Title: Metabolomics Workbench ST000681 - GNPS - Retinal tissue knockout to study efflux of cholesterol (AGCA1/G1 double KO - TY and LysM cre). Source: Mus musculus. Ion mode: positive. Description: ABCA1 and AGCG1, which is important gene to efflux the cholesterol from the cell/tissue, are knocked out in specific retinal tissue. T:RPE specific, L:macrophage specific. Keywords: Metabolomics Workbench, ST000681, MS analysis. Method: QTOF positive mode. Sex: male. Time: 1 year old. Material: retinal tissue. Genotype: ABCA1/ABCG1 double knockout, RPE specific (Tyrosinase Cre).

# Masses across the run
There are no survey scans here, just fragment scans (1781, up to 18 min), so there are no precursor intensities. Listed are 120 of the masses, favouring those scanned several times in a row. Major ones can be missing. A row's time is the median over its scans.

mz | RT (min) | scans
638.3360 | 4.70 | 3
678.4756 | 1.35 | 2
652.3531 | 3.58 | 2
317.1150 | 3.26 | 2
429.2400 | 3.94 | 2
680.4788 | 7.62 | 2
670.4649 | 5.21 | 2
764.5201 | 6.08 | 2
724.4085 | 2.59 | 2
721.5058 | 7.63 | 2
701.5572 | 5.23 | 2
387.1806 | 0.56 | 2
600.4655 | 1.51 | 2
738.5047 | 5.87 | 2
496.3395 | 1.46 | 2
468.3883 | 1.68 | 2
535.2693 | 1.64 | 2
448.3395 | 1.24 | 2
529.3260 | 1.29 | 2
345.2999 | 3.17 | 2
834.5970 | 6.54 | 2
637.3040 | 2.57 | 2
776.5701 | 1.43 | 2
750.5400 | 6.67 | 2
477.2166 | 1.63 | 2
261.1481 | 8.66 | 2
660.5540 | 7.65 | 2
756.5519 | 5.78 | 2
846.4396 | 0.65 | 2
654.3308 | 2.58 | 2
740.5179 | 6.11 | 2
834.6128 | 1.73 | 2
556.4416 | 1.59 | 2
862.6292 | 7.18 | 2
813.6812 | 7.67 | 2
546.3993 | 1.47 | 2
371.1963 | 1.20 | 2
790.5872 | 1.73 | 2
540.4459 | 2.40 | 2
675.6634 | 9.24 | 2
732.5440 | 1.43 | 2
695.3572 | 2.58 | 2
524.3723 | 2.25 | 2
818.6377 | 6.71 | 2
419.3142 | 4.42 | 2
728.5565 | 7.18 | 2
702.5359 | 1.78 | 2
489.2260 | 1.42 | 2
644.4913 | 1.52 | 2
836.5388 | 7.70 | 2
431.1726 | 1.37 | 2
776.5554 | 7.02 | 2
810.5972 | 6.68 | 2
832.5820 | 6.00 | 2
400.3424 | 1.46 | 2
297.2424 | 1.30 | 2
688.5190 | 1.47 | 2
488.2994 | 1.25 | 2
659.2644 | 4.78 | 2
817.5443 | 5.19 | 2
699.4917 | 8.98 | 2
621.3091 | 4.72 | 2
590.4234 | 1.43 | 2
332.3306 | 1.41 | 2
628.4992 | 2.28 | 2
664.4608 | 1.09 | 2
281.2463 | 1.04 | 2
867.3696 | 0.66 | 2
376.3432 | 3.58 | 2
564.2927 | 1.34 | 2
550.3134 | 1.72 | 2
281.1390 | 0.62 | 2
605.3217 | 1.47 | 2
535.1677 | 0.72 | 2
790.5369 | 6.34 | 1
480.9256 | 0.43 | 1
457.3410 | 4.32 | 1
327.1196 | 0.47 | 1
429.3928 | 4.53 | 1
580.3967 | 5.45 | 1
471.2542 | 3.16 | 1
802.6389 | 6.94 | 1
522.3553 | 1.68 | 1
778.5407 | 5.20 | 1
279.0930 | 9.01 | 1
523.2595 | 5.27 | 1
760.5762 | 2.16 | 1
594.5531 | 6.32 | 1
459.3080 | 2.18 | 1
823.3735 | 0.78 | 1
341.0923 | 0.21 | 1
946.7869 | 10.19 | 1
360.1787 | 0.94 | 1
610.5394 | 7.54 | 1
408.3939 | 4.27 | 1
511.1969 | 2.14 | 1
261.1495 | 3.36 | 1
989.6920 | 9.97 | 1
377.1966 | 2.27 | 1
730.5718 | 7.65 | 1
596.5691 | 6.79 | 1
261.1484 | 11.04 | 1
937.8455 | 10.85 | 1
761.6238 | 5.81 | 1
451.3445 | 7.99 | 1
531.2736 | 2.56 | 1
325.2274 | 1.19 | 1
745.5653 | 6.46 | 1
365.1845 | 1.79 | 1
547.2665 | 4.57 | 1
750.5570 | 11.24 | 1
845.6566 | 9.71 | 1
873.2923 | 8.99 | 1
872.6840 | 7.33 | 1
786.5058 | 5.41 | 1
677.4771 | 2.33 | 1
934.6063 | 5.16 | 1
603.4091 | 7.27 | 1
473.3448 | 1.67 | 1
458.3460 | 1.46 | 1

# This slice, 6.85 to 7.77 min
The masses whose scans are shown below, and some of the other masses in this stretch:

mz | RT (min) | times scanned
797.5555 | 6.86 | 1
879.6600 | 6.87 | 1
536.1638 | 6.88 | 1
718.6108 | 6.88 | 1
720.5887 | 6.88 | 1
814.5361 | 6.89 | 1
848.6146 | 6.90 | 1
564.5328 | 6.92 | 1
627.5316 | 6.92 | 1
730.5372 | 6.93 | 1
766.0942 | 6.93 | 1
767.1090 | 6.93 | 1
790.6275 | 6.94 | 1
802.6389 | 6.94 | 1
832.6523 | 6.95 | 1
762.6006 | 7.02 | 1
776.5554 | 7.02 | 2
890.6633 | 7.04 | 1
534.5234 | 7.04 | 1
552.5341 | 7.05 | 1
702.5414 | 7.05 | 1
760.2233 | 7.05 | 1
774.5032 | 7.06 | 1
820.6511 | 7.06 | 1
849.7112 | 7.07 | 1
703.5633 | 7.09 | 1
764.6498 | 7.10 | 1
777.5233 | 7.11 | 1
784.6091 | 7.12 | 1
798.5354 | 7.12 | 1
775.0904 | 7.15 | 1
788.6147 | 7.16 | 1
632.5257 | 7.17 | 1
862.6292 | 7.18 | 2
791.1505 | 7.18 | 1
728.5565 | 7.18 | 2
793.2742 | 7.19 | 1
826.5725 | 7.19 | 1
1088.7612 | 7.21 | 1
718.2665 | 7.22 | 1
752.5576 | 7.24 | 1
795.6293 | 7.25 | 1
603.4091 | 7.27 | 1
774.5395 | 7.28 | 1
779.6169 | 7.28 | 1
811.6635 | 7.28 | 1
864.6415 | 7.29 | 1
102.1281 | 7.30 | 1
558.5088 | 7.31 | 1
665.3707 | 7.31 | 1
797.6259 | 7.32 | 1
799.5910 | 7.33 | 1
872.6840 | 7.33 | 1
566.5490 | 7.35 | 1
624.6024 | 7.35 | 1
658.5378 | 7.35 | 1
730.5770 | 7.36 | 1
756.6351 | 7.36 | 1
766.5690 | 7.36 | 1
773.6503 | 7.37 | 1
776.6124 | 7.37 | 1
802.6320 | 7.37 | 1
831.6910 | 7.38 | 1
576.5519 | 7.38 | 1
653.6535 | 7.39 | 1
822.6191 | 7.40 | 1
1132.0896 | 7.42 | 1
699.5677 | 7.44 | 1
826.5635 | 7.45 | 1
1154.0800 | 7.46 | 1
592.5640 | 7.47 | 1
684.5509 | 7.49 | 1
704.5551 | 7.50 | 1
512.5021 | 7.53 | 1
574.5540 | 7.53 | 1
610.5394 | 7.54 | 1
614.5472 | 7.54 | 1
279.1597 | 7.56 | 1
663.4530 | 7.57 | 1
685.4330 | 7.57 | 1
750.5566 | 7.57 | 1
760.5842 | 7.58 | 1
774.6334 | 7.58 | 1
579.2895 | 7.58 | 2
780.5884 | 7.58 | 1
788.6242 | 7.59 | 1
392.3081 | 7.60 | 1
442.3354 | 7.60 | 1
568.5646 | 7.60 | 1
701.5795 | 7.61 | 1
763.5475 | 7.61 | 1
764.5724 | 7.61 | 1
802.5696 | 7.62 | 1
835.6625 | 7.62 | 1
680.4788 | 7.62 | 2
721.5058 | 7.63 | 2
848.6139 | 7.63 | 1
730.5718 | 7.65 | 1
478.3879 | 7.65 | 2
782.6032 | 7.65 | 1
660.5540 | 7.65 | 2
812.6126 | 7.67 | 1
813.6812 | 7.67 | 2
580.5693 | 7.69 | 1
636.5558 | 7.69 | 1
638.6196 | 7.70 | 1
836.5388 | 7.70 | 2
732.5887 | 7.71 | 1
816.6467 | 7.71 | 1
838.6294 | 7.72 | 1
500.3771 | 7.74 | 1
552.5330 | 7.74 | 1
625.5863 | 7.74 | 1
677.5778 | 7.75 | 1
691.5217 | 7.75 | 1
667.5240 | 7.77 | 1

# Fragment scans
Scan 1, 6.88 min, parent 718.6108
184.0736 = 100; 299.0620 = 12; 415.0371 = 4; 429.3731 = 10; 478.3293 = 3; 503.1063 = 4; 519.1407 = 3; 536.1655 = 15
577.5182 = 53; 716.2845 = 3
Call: Candidate ion formulas, none certain: C41H85NO6P+, score 0.28.

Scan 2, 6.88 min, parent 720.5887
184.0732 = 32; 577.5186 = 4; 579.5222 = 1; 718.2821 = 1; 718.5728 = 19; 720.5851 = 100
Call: Lipid: PC O-32:0 (C40H82NO7P, [M+H]+).
Peak assignments: 184.0732: C5H15NO4P+; 577.5186: C37H69O4+; 720.5851: C40H83NO7P+ (precursor)

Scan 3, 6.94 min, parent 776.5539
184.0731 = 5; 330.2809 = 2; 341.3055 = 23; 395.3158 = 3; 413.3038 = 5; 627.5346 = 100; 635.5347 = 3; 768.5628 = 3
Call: Best ion formula, uncertain: C45H79NO7P+. Likely class: Glycerophospholipids.
Peak assignments: 184.0731: C5H15NO4P+; 341.3055: C21H41O3+; 627.5346: C41H71O4+

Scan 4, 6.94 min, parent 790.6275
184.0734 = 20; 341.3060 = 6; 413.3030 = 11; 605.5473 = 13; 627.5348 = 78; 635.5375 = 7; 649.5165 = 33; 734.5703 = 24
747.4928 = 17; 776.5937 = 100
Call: Best ion formula, uncertain: C44H89NO8P+.
Peak assignments: 184.0734: C5H15NO4P+; 341.3060: C21H41O3+; 605.5473: C39H73O4+; 627.5348: C41H71O4+; 635.5375: C36H76O6P+; 649.5165: C36H74O7P+; 734.5703: C40H81NO8P+

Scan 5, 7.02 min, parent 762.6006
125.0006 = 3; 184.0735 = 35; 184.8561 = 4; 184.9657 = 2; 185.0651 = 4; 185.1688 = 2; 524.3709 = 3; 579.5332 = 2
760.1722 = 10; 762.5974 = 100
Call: [M+H]+ of PC 34:0, C42H84NO8P (rule-based lipid annotation). Sum composition; the individual chains are not resolved.
Peak assignments: 125.0006: C2H6O4P+; 184.0735: C5H15NO4P+; 524.3709: C26H55NO7P+; 579.5332: C37H71O4+; 762.5974: C42H85NO8P+ (precursor)

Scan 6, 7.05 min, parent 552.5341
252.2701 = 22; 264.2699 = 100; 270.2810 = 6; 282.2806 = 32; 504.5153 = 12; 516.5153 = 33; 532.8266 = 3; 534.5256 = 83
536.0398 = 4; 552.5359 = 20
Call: Fragments are those of a ceramide. Mass fits Cer 18:1;O2/17:0, C35H69NO3, as [M+H]+.
Peak assignments: 252.2701: C17H34N+; 264.2699: C18H34N+; 270.2810: C17H36NO+; 282.2806: C18H36NO+; 504.5153: C34H66NO+; 516.5153: C35H66NO+; 534.5256: C35H68NO2+; 552.5359: C35H70NO3+ (precursor)

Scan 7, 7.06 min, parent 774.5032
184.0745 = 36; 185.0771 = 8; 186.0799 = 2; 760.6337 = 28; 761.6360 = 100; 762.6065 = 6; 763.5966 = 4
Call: Best ion formula, uncertain: C44H73NO8P+. Much of the strong signal is not assigned to this ion.

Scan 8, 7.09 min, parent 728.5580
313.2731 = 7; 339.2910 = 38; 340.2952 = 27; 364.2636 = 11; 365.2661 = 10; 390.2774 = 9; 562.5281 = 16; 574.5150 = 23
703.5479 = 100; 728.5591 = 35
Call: Likely formula C41H78NO7P ([M+H]+, ion C41H79NO7P+). Likely class: Glycerophospholipids.
Peak assignments: 313.2731: C19H37O3+; 339.2910: C21H39O3+; 728.5591: C41H79NO7P+ (precursor)

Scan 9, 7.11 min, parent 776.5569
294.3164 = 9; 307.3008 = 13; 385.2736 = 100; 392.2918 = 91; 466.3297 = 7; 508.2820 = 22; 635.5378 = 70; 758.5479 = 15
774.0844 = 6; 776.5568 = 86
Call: Tentatively the lipid PE O-40:7 (C45H78NO7P, [M+H]+).
Peak assignments: 294.3164: C20H40N+; 307.3008: C21H39O+; 392.2918: C20H43NO4P+; 508.2820: C27H43NO6P+; 758.5479: C45H77NO6P+; 776.5568: C45H79NO7P+ (precursor)

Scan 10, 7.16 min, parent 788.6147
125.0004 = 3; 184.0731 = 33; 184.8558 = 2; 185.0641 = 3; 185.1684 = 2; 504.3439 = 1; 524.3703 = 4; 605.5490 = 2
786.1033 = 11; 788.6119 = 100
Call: PC 36:1, C44H86NO8P, [M+H]+; phosphatidylcholine by its class-specific fragments.
Peak assignments: 125.0004: C2H6O4P+; 184.0731: C5H15NO4P+; 504.3439: C26H51NO6P+; 524.3703: C26H55NO7P+; 605.5490: C39H73O4+; 788.6119: C44H87NO8P+ (precursor)

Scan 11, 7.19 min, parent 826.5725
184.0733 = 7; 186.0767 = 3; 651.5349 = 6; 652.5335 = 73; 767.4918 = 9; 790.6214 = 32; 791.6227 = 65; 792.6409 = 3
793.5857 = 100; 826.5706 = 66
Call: Elutes with scan 10, and the two masses fit one molecule, C44H86NO8P, as [M+H]+ there and [M+K]+ here. That would make the ion C44H86KNO8P+.

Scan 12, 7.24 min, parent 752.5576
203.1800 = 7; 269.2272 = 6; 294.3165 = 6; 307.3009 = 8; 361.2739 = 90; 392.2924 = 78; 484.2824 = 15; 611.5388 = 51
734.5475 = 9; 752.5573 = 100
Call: Lipid PE O-38:5 (C43H78NO7P, [M+H]+); chains and positions are not fixed.
Peak assignments: 203.1800: C15H23+; 269.2272: C20H29+; 294.3165: C20H40N+; 307.3009: C21H39O+; 361.2739: C23H37O3+; 392.2924: C20H43NO4P+; 484.2824: C25H43NO6P+; 611.5388: C41H71O3+; 734.5475: C43H77NO6P+; 752.5573: C43H79NO7P+ (precursor)

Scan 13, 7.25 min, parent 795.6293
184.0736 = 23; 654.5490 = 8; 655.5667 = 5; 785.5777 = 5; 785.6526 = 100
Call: Best ion formula, uncertain: C44H89N2NaO6P+. This ion alone may not settle the call. Much of the strong signal is not assigned to this ion.

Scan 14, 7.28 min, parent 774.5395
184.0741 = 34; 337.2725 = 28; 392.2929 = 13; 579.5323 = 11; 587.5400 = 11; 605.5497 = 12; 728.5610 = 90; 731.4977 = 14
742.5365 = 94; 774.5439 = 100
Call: Elutes with scan 12, and the two masses fit one molecule, C43H78NO7P, as [M+H]+ there and [M+Na]+ here. That would make the ion C43H78NNaO7P+.

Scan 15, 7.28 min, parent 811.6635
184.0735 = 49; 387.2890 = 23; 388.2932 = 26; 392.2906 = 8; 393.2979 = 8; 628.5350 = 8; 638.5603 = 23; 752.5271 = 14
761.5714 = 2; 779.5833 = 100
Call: The ion is C47H92N2O6P+. A better scan would help confirm this.

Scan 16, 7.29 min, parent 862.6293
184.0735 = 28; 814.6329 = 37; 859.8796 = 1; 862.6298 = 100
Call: Best ion formula, uncertain: C50H89NO8P+.

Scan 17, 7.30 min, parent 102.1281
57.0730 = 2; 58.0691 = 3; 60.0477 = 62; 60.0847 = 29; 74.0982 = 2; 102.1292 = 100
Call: Best ion formula, uncertain: C6H16N+.

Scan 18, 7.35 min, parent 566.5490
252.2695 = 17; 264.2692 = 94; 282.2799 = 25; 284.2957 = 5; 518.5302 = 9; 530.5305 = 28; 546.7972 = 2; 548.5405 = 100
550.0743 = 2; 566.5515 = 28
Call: The fragments point to ceramide: Cer 18:1;O2/18:0, C36H71NO3, [M+H]+.
Peak assignments: 252.2695: C17H34N+; 264.2692: C18H34N+; 282.2799: C18H36NO+; 284.2957: C18H38NO+; 518.5302: C35H68NO+; 530.5305: C36H68NO+; 548.5405: C36H70NO2+; 566.5515: C36H72NO3+ (precursor)

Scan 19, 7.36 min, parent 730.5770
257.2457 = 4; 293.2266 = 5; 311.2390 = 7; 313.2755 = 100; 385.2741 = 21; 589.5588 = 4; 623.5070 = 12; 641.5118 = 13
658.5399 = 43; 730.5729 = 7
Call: Candidate ion formulas, none certain: C41H80NO9+, score 0.28; C48H76NO4+, score 0.19.

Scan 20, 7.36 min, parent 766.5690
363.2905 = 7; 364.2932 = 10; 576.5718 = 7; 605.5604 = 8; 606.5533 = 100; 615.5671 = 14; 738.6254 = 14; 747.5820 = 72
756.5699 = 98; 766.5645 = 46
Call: Best ion formula, uncertain: C44H81NO7P+. A better scan would help confirm this. Much of the strong signal is not assigned to this ion.

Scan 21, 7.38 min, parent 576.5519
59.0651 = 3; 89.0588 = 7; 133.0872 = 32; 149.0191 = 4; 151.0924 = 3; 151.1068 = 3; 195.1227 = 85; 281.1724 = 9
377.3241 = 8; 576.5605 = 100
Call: Likely formula C34H70O5 ([M+NH4]+, ion C34H74NO5+).
Peak assignments: 195.1227: C8H19O5+; 377.3241: C21H45O5+; 576.5605: C34H74NO5+ (precursor)
Chance of each structure for C34H70O5 [M+NH4]+: 0.17 CCCCCCCCCCCCCCCCCCCCCCCCCCOCCOCCOCCOCCO (in silico); 0.07 CCCCCCCCCCCCCOCCOCCOCCOCCOCCCCCCCCCCCCC; 0.76 not listed

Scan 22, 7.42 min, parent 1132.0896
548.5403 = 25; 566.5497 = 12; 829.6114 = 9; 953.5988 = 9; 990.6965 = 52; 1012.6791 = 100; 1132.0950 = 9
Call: Appears at about the same time as scan 18, and together they fit one molecule, C36H71NO3, as [M+H]+ there and [2M+H]+ here. So this ion is probably C72H143N2O6+.

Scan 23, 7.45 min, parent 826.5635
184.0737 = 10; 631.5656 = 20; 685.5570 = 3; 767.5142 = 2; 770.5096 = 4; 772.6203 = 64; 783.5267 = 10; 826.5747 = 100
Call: Best ion formula, uncertain: C47H82NNaO7P+. This ion alone may not settle the call.

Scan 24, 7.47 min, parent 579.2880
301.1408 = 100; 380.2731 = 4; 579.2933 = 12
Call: Best ion formula, uncertain: C32H44NaO8+. A better scan would help confirm this.
Peak assignments: 301.1408: C16H22NaO4+; 579.2933: C32H44NaO8+ (precursor)

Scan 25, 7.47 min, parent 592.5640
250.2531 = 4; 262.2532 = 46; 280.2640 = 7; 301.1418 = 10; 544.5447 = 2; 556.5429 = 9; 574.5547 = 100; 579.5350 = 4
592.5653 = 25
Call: Tentatively the lipid Cer 38:2;O2 (C38H73NO3, [M+H]+).
Peak assignments: 250.2531: C17H32N+; 262.2532: C18H32N+; 280.2640: C18H34NO+; 556.5429: C38H70NO+; 574.5547: C38H72NO2+; 592.5653: C38H74NO3+ (precursor)

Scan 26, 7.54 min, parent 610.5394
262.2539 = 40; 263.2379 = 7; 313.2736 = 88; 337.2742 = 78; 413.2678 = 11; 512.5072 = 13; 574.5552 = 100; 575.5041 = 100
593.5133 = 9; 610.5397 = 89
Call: The ion is C37H72NO5+. Likely class: Glycerolipids.
Peak assignments: 262.2539: C18H32N+; 263.2379: C18H31O+; 313.2736: C19H37O3+; 337.2742: C21H37O3+; 512.5072: C32H66NO3+; 575.5041: C37H67O4+; 593.5133: C37H69O5+; 610.5397: C37H72NO5+ (precursor)

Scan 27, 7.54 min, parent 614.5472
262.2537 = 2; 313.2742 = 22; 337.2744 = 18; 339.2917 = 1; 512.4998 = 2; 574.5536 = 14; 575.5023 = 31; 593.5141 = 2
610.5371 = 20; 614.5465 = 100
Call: Elutes with scan 25, and the two masses fit one molecule, C38H73NO3, as [M+H]+ there and [M+Na]+ here. The ion is then C38H73NNaO3+.
Peak assignments: 262.2537: C18H32N+; 313.2742: C19H37O3+; 339.2917: C21H39O3+; 614.5465: C38H73NNaO3+ (precursor)

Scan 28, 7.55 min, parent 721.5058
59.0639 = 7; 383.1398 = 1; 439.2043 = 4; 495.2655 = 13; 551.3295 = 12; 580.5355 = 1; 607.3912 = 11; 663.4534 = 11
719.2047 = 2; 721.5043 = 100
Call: Best ion formula, uncertain: C44H70N2O4P+. This ion alone may not settle the call.
Peak assignments: 439.2043: C26H32O4P+; 495.2655: C30H40O4P+; 551.3295: C34H48O4P+; 607.3912: C38H56O4P+; 663.4534: C42H64O4P+; 721.5043: C44H70N2O4P+ (precursor)

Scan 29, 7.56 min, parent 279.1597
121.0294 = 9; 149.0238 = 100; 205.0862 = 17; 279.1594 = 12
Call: Tentatively Dibutyl phthalate, CCCCOC(=O)c1ccccc1C(=O)OCCCC or a related isomer (C16H22O4, [M+H]+).
Peak assignments: 121.0294: C7H5O2+; 149.0238: C8H5O3+; 205.0862: C12H13O3+; 279.1594: C16H23O4+ (precursor)

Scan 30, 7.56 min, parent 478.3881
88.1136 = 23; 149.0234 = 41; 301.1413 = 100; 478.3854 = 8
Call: Best ion formula, uncertain: C29H52NO4+. This spectrum alone may not be enough to confirm it. Much of the strong signal is not assigned to this ion.

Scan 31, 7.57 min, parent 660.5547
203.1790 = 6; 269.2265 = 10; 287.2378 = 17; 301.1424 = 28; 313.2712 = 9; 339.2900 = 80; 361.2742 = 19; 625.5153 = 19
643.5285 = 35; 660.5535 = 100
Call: [M+NH4]+ of DG 18:1_20:4, C41H70O5 (rule-based lipid annotation).
Peak assignments: 203.1790: C15H23+; 269.2265: C20H29+; 287.2378: C20H31O+; 301.1424: C18H21O4+; 339.2900: C21H39O3+; 361.2742: C23H37O3+; 643.5285: C41H71O5+; 660.5535: C41H74NO5+ (precursor)

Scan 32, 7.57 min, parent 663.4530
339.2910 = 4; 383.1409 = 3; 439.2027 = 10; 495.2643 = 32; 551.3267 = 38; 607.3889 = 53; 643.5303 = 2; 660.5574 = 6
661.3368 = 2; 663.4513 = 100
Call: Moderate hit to Tris(2,4-di-tert-butylphenyl)phosphate, CC(C)(C)c1ccc(OP(=O)(Oc2ccc(C(C)(C)C)cc2C(C)(C)C)Oc2ccc(C(C)(C)C)cc2C(C)(C)C)c(C(C)(C)C)c1; C42H63O4P as [M+H]+. The formula is firmer than the structure.
Peak assignments: 383.1409: C22H24O4P+; 439.2027: C26H32O4P+; 495.2643: C30H40O4P+; 551.3267: C34H48O4P+; 607.3889: C38H56O4P+; 663.4513: C42H64O4P+ (precursor)

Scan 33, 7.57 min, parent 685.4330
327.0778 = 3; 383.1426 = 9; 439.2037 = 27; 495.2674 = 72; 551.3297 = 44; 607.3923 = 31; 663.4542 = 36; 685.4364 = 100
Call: Comes out with scan 32, and together they fit one molecule, C42H63O4P, as [M+H]+ there and [M+Na]+ here. Tentatively Tris(2,4-di-tert-butylphenyl)phosphate, CC(C)(C)c1ccc(OP(=O)(Oc2ccc(C(C)(C)C)cc2C(C)(C)C)Oc2ccc(C(C)(C)C)cc2C(C)(C)C)c(C(C)(C)C)c1 (C42H63O4P, [M+Na]+). Likely class: Organic phosphoric acids and derivatives.
Peak assignments: 383.1426: C22H24O4P+; 685.4364: C42H63NaO4P+ (precursor)
Chance of each structure for C42H63O4P [M+Na]+: 0.63 Tris(2,4-di-tert-butylphenyl)phosphate, CC(C)(C)c1ccc(OP(=O)(Oc2ccc(C(C)(C)C)cc2C(C)(C)C)Oc2ccc(C(C)(C)C)cc2C(C)(C)C)c(C(C)(C)C)c1; 0.05 tris(3,5-ditert-butylphenyl) phosphate, CC(C)(C)c1cc(OP(=O)(Oc2cc(C(C)(C)C)cc(C(C)(C)C)c2)Oc2cc(C(C)(C)C)cc(C(C)(C)C)c2)cc(C(C)(C)C)c1; 0.32 not listed

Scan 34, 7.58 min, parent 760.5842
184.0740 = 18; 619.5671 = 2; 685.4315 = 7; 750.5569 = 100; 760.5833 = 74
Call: Best ion formula, uncertain: C42H83NO8P+. Much of the strong signal is not assigned to this ion.

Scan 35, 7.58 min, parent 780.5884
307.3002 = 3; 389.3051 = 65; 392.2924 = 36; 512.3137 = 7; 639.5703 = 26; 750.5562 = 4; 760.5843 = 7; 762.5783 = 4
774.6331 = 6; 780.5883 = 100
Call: Tentatively the lipid PE O-40:5 (C45H82NO7P, [M+H]+).
Peak assignments: 307.3002: C21H39O+; 389.3051: C25H41O3+; 392.2924: C20H43NO4P+; 512.3137: C27H47NO6P+; 639.5703: C43H75O3+; 762.5783: C45H81NO6P+; 780.5883: C45H83NO7P+ (precursor)

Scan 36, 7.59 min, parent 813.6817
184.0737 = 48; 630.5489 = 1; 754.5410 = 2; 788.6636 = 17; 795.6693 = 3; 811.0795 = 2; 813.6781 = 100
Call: sphingomyelin; SM 42:2;O2; C47H93N2O6P; [M+H]+.
Peak assignments: 184.0737: C5H15NO4P+; 795.6693: C47H92N2O5P+; 813.6781: C47H94N2O6P+ (precursor)

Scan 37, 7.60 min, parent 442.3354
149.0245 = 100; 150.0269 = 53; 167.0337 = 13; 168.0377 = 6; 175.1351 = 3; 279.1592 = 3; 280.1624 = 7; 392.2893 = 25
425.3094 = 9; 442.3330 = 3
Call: Best ion formula, uncertain: C21H48NO8+. A better scan would help confirm this.

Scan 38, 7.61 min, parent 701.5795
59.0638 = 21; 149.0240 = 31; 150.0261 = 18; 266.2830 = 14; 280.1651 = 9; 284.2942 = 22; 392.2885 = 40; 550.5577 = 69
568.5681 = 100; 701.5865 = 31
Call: The ion is C43H77N2O5+. This ion alone may not settle the call.

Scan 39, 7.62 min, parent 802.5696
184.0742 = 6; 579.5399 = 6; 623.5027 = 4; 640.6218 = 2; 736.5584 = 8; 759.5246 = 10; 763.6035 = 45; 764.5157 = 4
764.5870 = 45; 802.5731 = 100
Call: Comes out with scan 35, and the two masses fit one molecule, C45H82NO7P, as [M+H]+ there and [M+Na]+ here. The ion is then C45H82NNaO7P+.

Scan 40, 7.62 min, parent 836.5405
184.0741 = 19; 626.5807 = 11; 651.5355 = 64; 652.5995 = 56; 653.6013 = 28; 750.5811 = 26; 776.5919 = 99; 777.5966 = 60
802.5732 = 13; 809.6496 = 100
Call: PS 40:6, C46H78NO10P, [M+H]+; phosphatidylserine by its class-specific fragments.

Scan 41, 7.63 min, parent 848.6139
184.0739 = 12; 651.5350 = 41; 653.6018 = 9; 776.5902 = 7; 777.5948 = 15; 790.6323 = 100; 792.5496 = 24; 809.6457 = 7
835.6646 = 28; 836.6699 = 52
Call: Best ion formula, uncertain: C49H87NO8P+. A better scan would help confirm this.

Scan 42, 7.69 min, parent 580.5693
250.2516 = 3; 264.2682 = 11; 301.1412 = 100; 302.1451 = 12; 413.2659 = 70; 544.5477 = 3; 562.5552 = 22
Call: Best ion formula, uncertain: C37H74NO3+. A better scan would help confirm this. Much of the strong signal is not assigned to this ion.

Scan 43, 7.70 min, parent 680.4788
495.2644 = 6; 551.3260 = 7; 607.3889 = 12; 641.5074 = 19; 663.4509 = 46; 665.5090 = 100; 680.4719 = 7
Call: Appears at about the same time as scan 32, and together they fit one molecule, C42H63O4P, as [M+H]+ there and [M+NH4]+ here. The ion is then C42H67NO4P+.

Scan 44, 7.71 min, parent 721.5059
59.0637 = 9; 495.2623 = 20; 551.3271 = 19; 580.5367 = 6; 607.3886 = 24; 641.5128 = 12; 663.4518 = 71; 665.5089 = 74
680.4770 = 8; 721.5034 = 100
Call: Best ion formula, uncertain: C44H70N2O4P+. This ion alone may not settle the call.
Peak assignments: 551.3271: C34H48O4P+; 607.3886: C38H56O4P+; 663.4518: C42H64O4P+; 665.5089: C43H70O3P+; 680.4770: C42H67NO4P+; 721.5034: C44H70N2O4P+ (precursor)

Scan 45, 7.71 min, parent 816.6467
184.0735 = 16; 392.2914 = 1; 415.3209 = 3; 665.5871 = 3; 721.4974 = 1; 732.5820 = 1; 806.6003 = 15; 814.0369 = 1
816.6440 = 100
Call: phosphatidylcholine; PC 38:1; C46H90NO8P; [M+H]+.
Peak assignments: 184.0735: C5H15NO4P+; 392.2914: C20H43NO4P+; 415.3209: C27H43O3+; 816.6440: C46H91NO8P+ (precursor)

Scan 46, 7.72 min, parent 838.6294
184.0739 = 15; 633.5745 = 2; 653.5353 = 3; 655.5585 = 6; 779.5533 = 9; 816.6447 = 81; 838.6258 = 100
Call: Appears at about the same time as scan 45, and together they fit one molecule, C46H90NO8P, as [M+H]+ there and [M+Na]+ here. The ion is then C46H90NNaO8P+.

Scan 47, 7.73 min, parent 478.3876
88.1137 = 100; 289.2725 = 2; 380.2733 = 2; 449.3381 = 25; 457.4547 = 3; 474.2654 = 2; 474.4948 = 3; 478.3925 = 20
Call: Best ion formula, uncertain: C29H52NO4+. A better scan would help confirm this. Much of the strong signal is not assigned to this ion.

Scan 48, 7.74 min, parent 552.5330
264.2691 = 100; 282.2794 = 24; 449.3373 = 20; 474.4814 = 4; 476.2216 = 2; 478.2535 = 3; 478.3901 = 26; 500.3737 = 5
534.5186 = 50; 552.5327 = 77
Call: Lipid: Cer 18:1;O2/17:0 (C35H69NO3, [M+H]+).
Peak assignments: 264.2691: C18H34N+; 282.2794: C18H36NO+; 552.5327: C35H70NO3+ (precursor)

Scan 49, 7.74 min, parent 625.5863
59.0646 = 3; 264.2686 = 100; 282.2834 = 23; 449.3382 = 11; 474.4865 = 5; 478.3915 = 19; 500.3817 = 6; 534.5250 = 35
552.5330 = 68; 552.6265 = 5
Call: Probably Cer 38:2;O3, C38H73NO4, as [M+NH4]+.
Peak assignments: 264.2686: C18H34N+; 534.5250: C35H68NO2+; 552.5330: C35H70NO3+

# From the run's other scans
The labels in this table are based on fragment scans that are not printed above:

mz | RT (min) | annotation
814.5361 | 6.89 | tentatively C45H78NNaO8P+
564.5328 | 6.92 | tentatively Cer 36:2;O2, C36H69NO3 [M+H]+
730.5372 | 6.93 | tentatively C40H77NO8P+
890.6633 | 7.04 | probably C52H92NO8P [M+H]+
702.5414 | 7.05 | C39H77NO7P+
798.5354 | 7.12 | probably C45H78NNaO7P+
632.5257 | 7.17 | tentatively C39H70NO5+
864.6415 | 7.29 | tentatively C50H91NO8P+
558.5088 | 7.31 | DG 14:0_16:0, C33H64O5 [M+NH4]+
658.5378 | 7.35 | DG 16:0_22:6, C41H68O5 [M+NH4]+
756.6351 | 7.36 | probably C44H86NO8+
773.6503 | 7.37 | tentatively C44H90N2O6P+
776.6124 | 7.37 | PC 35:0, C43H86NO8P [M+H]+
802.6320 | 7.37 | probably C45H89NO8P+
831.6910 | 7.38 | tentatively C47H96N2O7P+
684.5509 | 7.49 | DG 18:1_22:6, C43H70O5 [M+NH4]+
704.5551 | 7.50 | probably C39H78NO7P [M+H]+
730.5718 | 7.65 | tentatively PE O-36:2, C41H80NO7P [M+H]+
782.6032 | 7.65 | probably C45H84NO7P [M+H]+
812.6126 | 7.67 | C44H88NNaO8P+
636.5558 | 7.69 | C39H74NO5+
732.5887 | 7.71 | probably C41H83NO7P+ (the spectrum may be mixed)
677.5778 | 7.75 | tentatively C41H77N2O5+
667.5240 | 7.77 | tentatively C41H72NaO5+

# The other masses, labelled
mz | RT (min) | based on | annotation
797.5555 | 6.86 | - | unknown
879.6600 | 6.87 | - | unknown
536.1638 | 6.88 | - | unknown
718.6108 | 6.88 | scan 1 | unknown
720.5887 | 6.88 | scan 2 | PC O-32:0, C40H82NO7P [M+H]+
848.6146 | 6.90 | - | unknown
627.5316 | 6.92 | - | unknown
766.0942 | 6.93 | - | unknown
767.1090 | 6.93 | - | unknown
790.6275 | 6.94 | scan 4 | tentatively C44H89NO8P+
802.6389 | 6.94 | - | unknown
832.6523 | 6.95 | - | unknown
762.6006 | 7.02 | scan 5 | PC 34:0, C42H84NO8P [M+H]+
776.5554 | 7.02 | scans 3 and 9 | tentatively PE O-40:7, C45H78NO7P [M+H]+
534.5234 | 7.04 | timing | probably [M+H-H2O]+ of the molecule that gives 552.5341 (Cer 18:1;O2/17:0)
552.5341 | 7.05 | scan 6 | Cer 18:1;O2/17:0, C35H69NO3 [M+H]+
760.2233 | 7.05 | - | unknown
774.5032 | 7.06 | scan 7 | tentatively C44H73NO8P+ (the spectrum may be mixed)
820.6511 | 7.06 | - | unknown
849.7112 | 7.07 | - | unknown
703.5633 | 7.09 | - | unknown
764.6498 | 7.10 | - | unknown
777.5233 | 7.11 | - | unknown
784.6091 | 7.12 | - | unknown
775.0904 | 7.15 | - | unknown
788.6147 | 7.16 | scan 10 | PC 36:1, C44H86NO8P [M+H]+
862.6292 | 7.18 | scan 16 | tentatively C50H89NO8P+
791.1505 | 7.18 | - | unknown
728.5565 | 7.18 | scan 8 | probably C41H78NO7P [M+H]+
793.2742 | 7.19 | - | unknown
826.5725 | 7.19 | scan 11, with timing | probably [M+K]+ of the molecule that gives 788.6147 (PC 36:1)
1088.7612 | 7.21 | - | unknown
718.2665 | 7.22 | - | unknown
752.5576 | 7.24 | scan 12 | PE O-38:5, C43H78NO7P [M+H]+
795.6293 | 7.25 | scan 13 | tentatively C44H89N2NaO6P+ (the spectrum may be mixed)
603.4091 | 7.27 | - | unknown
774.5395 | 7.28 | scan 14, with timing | probably [M+Na]+ of the molecule that gives 752.5576 (PE O-38:5)
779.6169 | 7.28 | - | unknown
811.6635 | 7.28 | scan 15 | probably C47H92N2O6P+
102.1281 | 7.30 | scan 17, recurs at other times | tentatively C6H16N+ (perhaps background, or a peak's tail)
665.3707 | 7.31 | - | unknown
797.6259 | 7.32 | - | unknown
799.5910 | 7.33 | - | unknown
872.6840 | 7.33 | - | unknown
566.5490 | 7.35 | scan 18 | Cer 18:1;O2/18:0, C36H71NO3 [M+H]+
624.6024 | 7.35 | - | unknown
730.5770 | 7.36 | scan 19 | unknown
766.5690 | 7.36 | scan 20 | tentatively C44H81NO7P+ (the spectrum may be mixed)
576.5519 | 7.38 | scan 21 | probably C34H70O5 [M+NH4]+
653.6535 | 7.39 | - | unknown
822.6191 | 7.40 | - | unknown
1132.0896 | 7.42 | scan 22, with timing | probably [2M+H]+ of the molecule that gives 566.5490 (Cer 18:1;O2/18:0)
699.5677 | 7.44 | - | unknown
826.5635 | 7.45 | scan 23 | tentatively C47H82NNaO7P+
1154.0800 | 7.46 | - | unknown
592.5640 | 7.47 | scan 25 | tentatively Cer 38:2;O2, C38H73NO3 [M+H]+
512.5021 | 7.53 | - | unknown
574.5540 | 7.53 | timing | probably [M+H-H2O]+ of the molecule that gives 592.5640 (tentatively Cer 38:2;O2)
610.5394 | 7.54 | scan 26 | C37H72NO5+
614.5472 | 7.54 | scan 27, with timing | probably [M+Na]+ of the molecule that gives 592.5640 (tentatively Cer 38:2;O2)
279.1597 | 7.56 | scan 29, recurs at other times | tentatively Dibutyl phthalate or an isomer, C16H22O4 [M+H]+, usually a lab contaminant (perhaps background, or a peak's tail)
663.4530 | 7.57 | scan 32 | tentatively Tris(2,4-di-tert-butylphenyl)phosphate or an isomer, C42H63O4P [M+H]+, usually a lab contaminant
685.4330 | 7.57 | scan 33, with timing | probably [M+Na]+ of the molecule that gives 663.4530 (tentatively Tris(2,4-di-tert-butylphenyl)phosphate or an isomer), usually a lab contaminant
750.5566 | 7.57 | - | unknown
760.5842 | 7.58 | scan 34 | tentatively C42H83NO8P+ (the spectrum may be mixed)
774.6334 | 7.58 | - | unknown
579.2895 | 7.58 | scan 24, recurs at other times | tentatively C32H44NaO8+ (perhaps background, or a peak's tail)
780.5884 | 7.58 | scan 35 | tentatively PE O-40:5, C45H82NO7P [M+H]+
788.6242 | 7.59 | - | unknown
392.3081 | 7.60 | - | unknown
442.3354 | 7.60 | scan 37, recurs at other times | tentatively C21H48NO8+ (perhaps background, or a peak's tail)
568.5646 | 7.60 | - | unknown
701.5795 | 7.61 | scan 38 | probably C43H77N2O5+
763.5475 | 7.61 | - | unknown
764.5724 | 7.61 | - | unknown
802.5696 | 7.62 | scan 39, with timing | probably [M+Na]+ of the molecule that gives 780.5884 (tentatively PE O-40:5)
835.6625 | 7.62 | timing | probably [M+Na]+ of the molecule that gives 813.6812 (SM 42:2;O2)
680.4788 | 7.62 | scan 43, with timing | probably [M+NH4]+ of the molecule that gives 663.4530 (tentatively Tris(2,4-di-tert-butylphenyl)phosphate or an isomer), usually a lab contaminant
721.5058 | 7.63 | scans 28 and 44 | tentatively C44H70N2O4P+
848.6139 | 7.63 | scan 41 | tentatively C49H87NO8P+
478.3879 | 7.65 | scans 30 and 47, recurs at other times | tentatively C29H52NO4+ (the spectrum may be mixed) (perhaps background, or a peak's tail)
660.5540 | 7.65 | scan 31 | DG 18:1_20:4, C41H70O5 [M+NH4]+
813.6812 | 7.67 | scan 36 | SM 42:2;O2, C47H93N2O6P [M+H]+
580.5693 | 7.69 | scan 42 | tentatively C37H74NO3+ (the spectrum may be mixed)
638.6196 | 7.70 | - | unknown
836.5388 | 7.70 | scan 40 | PS 40:6, C46H78NO10P [M+H]+
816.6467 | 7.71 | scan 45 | PC 38:1, C46H90NO8P [M+H]+
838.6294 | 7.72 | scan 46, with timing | probably [M+Na]+ of the molecule that gives 816.6467 (PC 38:1)
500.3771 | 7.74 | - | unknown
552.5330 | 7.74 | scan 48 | Cer 18:1;O2/17:0, C35H69NO3 [M+H]+
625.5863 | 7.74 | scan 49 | likely Cer 38:2;O3, C38H73NO4 [M+NH4]+
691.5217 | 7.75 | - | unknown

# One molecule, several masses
- At 7.05 min, 2 masses probably come from one molecule, Cer 18:1;O2/17:0 (C35H69NO3): 552.5341 [M+H]+ and 534.5234 [M+H-H2O]+.
- At 7.16 min, 2 masses probably come from one molecule, PC 36:1 (C44H86NO8P): 788.6147 [M+H]+ and 826.5725 [M+K]+.
- At 7.24 min, 2 masses probably come from one molecule, PE O-38:5 (C43H78NO7P): 752.5576 [M+H]+ and 774.5395 [M+Na]+.
- At 7.35 min, 2 masses probably come from one molecule, Cer 18:1;O2/18:0 (C36H71NO3): 566.5490 [M+H]+ and 1132.0896 [2M+H]+.
- At 7.47 min, 3 masses probably come from one molecule, tentatively Cer 38:2;O2 (C38H73NO3): 592.5640 [M+H]+, 614.5472 [M+Na]+ and 574.5540 [M+H-H2O]+.
- At 7.57 min, 3 masses probably come from one molecule, tentatively Tris(2,4-di-tert-butylphenyl)phosphate or an isomer (C42H63O4P), usually a lab contaminant: 663.4530 [M+H]+, 685.4330 [M+Na]+ and 680.4788 [M+NH4]+.
- At 7.58 min, 2 masses probably come from one molecule, tentatively PE O-40:5 (C45H82NO7P): 780.5884 [M+H]+ and 802.5696 [M+Na]+.
- At 7.67 min, 2 masses probably come from one molecule, SM 42:2;O2 (C47H93N2O6P): 813.6812 [M+H]+ and 835.6625 [M+Na]+.
- At 7.71 min, 2 masses probably come from one molecule, PC 38:1 (C46H90NO8P): 816.6467 [M+H]+ and 838.6294 [M+Na]+.